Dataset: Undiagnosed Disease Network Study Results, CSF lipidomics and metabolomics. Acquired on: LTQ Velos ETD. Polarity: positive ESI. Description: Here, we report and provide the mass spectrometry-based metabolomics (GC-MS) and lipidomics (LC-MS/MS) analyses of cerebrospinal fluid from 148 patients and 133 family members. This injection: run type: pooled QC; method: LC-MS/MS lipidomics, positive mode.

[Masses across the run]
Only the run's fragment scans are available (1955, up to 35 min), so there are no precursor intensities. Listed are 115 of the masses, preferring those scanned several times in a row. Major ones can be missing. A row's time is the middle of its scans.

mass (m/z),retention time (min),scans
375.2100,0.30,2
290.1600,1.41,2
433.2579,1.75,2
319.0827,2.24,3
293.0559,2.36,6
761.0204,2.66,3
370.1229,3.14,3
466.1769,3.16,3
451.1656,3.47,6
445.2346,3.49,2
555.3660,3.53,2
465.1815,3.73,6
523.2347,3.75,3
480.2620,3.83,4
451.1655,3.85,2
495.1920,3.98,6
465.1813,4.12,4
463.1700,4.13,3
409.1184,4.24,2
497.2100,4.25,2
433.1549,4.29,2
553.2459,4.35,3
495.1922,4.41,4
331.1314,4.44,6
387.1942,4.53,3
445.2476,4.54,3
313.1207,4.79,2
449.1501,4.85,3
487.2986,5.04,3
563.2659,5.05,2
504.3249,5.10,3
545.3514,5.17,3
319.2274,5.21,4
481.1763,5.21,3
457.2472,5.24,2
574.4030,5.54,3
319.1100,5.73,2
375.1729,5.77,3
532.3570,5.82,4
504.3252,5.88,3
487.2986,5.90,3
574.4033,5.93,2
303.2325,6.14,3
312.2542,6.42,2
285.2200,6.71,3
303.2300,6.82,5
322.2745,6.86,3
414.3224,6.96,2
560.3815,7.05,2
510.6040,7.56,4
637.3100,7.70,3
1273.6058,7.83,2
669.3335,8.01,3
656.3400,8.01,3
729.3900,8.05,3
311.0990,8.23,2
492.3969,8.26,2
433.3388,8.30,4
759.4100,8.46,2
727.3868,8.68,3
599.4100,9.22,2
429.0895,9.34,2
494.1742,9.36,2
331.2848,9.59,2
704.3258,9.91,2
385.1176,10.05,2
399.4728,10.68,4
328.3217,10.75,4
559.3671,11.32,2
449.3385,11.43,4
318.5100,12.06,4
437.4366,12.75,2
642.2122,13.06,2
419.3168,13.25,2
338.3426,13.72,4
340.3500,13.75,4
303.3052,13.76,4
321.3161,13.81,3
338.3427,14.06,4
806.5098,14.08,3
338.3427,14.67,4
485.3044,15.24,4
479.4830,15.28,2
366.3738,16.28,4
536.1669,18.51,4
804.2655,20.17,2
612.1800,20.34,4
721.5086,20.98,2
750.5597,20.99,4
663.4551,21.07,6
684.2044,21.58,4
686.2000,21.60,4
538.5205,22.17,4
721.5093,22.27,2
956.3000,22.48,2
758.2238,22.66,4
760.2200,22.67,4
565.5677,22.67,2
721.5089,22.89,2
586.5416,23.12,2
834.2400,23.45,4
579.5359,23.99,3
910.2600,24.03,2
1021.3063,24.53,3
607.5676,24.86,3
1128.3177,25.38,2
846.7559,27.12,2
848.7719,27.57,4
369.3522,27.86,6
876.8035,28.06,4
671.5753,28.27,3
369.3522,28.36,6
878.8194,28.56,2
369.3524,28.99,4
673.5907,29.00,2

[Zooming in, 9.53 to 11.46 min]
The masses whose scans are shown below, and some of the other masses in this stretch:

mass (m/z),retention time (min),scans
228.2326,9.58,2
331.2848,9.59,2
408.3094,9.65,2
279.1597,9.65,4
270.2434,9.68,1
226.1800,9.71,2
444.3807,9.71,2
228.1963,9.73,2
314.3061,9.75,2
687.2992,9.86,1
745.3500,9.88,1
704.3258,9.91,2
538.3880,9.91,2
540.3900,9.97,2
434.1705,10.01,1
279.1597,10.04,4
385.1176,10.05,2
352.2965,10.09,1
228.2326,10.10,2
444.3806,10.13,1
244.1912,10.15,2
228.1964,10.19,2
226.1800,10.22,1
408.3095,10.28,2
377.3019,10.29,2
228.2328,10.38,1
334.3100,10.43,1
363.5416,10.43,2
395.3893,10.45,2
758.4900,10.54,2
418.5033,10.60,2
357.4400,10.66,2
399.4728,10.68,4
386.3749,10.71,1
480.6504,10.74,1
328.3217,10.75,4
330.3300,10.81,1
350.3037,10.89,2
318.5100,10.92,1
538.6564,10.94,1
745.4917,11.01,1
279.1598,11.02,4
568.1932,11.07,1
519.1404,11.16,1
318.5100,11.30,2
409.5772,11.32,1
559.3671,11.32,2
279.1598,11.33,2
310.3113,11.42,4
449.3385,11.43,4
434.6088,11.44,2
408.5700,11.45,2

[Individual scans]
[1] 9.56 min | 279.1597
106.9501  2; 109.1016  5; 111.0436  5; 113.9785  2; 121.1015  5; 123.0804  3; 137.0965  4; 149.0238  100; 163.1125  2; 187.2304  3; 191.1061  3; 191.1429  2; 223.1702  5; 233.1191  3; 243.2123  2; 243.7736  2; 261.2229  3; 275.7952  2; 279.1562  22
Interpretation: C16H23O4+; most likely C16H22O4 as [M+H]+. No structure assigned.
Peaks:
  m/z 109.1016 C8H13+
  m/z 111.0436 C6H7O2+
  m/z 121.1015 C9H13+
  m/z 137.0965 C9H13O+
  m/z 149.0238 C8H5O3+
  m/z 223.1702 C14H23O2+

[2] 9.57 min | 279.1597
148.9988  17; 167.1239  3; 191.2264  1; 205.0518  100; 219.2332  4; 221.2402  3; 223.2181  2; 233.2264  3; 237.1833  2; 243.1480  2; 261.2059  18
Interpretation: Tentative composition C16H23O4+. Some main peaks are unassigned, so the spectrum may be mixed.

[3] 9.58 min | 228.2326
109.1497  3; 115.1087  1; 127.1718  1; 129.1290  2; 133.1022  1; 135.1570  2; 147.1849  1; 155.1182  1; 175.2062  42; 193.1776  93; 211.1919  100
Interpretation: Tentative composition C14H30NO+. A better scan would help confirm this.

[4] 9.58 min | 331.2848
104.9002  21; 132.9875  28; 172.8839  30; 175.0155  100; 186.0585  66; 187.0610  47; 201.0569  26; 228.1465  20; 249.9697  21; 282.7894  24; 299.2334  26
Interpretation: Tentative composition C19H39O4+. A better scan would help confirm this.

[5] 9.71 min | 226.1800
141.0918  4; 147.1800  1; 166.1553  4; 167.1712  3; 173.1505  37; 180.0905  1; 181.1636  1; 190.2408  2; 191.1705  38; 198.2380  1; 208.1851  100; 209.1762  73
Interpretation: Ion formula C13H24NO2+; adduct and structure open. A better scan would help confirm this. Some main peaks are unassigned, so the spectrum may be mixed.

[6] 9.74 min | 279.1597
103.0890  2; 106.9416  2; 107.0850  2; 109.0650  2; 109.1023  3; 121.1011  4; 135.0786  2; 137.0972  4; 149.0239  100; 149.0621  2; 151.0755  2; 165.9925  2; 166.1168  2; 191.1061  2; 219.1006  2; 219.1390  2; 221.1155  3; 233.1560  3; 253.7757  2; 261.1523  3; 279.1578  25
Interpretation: C16H23O4+; most likely C16H22O4 as [M+H]+. No structure assigned. Class: Benzene and substituted derivatives.
Peaks:
  m/z 149.0239 C8H5O3+
  m/z 279.1578 precursor

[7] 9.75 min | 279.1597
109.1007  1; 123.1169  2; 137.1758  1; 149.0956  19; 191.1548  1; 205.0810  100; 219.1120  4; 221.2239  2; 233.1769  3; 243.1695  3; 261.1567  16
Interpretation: Tentative composition C16H23O4+. Some main peaks are unassigned, so the spectrum may be mixed.

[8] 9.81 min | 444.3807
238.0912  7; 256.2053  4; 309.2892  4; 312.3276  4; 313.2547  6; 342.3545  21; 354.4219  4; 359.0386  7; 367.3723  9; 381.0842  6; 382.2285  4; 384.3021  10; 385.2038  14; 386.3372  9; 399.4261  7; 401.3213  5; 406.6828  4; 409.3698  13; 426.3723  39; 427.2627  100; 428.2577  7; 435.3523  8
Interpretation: Tentative composition C24H50N3O4+. A better scan would help confirm this.

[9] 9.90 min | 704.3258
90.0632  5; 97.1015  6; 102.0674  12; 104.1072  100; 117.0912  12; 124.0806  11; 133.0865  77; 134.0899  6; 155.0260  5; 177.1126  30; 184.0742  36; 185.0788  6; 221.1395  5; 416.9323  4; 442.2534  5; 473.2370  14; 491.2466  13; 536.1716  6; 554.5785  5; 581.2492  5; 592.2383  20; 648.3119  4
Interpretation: Small ions: 133.0865 C6H13O3+, 117.0912 C6H13O2+, 104.1072 C5H14NO+, 97.1015 C7H13+. Formula: undetermined. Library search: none.

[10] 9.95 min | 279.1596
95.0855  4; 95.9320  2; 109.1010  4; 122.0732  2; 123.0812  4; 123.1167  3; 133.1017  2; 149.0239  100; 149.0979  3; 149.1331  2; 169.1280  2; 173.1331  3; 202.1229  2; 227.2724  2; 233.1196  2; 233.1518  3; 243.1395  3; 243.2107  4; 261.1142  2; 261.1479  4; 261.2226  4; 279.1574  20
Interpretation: C16H23O4+; most likely C16H22O4 as [M+H]+. No structure assigned.
Peaks:
  m/z 109.1010 C8H13+
  m/z 149.0239 C8H5O3+
  m/z 279.1574 precursor

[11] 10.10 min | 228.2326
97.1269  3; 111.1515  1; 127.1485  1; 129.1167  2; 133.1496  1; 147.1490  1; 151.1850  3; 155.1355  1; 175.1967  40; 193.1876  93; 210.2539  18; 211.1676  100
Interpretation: Tentative composition C14H30NO+. A better scan would help confirm this. Some main peaks are unassigned, so the spectrum may be mixed.

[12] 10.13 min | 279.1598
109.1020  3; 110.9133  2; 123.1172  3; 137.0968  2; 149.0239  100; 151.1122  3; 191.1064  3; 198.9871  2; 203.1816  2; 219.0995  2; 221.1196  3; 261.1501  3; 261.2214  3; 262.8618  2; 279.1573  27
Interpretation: [M+H]+ of C16H22O4; a weak lead is Dibutyl phthalate, CCCCOC(=O)c1ccccc1C(=O)OCCCC or something close to it. Class: Benzene and substituted derivatives.
Peaks:
  m/z 149.0239 C8H5O3+
  m/z 279.1573 precursor

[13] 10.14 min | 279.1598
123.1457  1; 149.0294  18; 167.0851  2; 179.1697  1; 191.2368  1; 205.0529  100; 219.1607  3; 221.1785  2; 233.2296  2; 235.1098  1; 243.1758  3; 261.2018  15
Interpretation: Ion formula C16H23O4+; adduct and structure open. A better scan would help confirm this. Some main peaks are unassigned, so the spectrum may be mixed.

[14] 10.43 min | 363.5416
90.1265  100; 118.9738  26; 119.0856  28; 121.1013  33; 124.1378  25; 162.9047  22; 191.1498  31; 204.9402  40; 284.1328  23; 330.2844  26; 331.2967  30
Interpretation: Small ions: 121.1013 C9H13+, 119.0856 C9H11+. Formula: undetermined. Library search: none.

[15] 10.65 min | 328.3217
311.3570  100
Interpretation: Ion formula C20H42NO2+; adduct and structure open. A better scan would help confirm this. Some main peaks are unassigned, so the spectrum may be mixed.

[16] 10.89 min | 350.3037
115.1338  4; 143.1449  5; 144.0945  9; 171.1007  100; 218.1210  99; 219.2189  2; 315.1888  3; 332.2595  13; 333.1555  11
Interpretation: Ion formula C20H41NNaO2+; adduct and structure open. This ion alone may not settle the call.

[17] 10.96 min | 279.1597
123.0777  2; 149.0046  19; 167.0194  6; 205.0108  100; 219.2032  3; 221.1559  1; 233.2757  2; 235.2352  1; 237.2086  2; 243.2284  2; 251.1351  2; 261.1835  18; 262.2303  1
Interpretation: Ion formula C16H23O4+; adduct and structure open. A better scan would help confirm this. Some main peaks are unassigned, so the spectrum may be mixed.

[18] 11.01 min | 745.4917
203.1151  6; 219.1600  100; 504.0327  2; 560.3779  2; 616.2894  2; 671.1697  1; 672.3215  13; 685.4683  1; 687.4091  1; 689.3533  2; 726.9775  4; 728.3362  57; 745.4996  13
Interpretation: [M+NH4]+ of C44H61N3O6; a weak lead is CC(C)(C)c1cc(O)ccc1Cn1c(=O)n(Cc2cc(C(C)(C)C)c(O)c(C(C)(C)C)c2)c(=O)n(Cc2cc(C(C)(C)C)c(O)c(C(C)(C)C)c2)c1=O or something close to it. This ion alone may not settle the call.
Peaks:
  m/z 203.1151 C7H15N4O3+
  m/z 219.1600 C11H23O4+
  m/z 745.4996 precursor

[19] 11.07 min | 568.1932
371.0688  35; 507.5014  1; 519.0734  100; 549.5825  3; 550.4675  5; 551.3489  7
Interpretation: Reads as siloxane background ion. A better scan would help confirm this.

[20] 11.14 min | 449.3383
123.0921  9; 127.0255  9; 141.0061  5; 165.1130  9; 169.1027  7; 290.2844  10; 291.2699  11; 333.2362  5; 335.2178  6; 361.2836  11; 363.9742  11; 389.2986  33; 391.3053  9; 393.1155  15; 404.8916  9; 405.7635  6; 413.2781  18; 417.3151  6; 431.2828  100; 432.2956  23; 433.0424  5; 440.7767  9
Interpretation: Tentative composition C26H45N2O4+. A better scan would help confirm this.

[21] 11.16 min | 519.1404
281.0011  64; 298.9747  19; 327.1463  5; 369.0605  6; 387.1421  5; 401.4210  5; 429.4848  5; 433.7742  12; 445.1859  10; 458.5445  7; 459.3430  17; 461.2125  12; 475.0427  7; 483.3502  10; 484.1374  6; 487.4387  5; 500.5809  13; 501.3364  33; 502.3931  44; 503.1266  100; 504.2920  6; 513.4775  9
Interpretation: Reads as siloxane background ion. A better scan would help confirm this.

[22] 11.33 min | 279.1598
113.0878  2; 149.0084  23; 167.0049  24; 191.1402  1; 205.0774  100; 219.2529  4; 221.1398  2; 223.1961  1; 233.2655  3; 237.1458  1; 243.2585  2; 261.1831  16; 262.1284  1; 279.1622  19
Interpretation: Ion formula C16H23O4+; adduct and structure open. A better scan would help confirm this. Some main peaks are unassigned, so the spectrum may be mixed.

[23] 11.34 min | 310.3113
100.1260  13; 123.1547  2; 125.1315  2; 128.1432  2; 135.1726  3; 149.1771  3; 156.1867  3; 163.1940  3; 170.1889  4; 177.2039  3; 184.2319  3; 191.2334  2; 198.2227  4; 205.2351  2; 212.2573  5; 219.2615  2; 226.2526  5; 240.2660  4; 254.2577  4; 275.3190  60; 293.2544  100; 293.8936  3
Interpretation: Tentative composition C20H40NO+. Some main peaks are unassigned, so the spectrum may be mixed.

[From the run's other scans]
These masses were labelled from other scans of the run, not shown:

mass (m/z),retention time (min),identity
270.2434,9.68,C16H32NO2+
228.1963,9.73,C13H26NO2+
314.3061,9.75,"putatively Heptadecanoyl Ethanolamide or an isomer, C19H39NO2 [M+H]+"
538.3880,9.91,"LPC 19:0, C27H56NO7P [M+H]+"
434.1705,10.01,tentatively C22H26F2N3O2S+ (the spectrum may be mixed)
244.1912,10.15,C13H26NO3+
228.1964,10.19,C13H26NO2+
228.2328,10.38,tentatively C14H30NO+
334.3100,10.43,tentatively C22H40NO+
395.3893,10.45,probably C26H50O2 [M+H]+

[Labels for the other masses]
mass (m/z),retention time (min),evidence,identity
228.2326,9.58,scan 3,tentatively C14H30NO+
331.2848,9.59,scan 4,tentatively C19H39O4+
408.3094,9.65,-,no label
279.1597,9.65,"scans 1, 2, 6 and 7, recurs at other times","probably C16H22O4 [M+H]+ (perhaps background, or a peak's tail)"
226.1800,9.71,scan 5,probably C13H24NO2+ (the spectrum may be mixed)
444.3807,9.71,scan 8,tentatively C24H50N3O4+
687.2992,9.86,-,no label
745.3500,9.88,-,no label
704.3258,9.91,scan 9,no label
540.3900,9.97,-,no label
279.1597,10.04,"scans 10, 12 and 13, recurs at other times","tentatively Dibutyl phthalate or an isomer, C16H22O4 [M+H]+, usually a lab contaminant (perhaps background, or a peak's tail)"
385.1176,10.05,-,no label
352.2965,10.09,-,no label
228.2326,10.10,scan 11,tentatively C14H30NO+ (the spectrum may be mixed)
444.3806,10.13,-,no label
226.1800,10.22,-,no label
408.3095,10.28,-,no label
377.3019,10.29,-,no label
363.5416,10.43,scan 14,no label
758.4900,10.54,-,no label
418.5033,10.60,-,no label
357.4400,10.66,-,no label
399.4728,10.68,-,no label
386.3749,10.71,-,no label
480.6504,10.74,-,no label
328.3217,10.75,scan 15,probably C20H42NO2+ (the spectrum may be mixed)
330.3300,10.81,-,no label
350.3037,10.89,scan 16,probably C20H41NNaO2+
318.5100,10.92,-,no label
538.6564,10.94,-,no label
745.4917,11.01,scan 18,"tentatively CC(C)(C)c1cc(O)ccc1Cn1c(=O)n(Cc2cc(C(C)(C)C)c(O)c(C(C)(C)C)c2)c(=O)n(Cc2cc(C(C)(C)C)c(O)c(C(C)(C)C)c2)c1=O or an isomer, C44H61N3O6 [M+NH4]+, usually a lab contaminant"
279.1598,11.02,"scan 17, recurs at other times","probably C16H23O4+ (the spectrum may be mixed) (perhaps background, or a peak's tail)"
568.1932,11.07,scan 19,probably a siloxane background ion
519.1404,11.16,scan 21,probably a siloxane background ion
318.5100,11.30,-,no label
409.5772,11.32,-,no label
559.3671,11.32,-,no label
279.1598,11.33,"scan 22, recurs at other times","probably C16H23O4+ (the spectrum may be mixed) (perhaps background, or a peak's tail)"
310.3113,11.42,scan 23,tentatively C20H40NO+ (the spectrum may be mixed)
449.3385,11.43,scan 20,tentatively C26H45N2O4+
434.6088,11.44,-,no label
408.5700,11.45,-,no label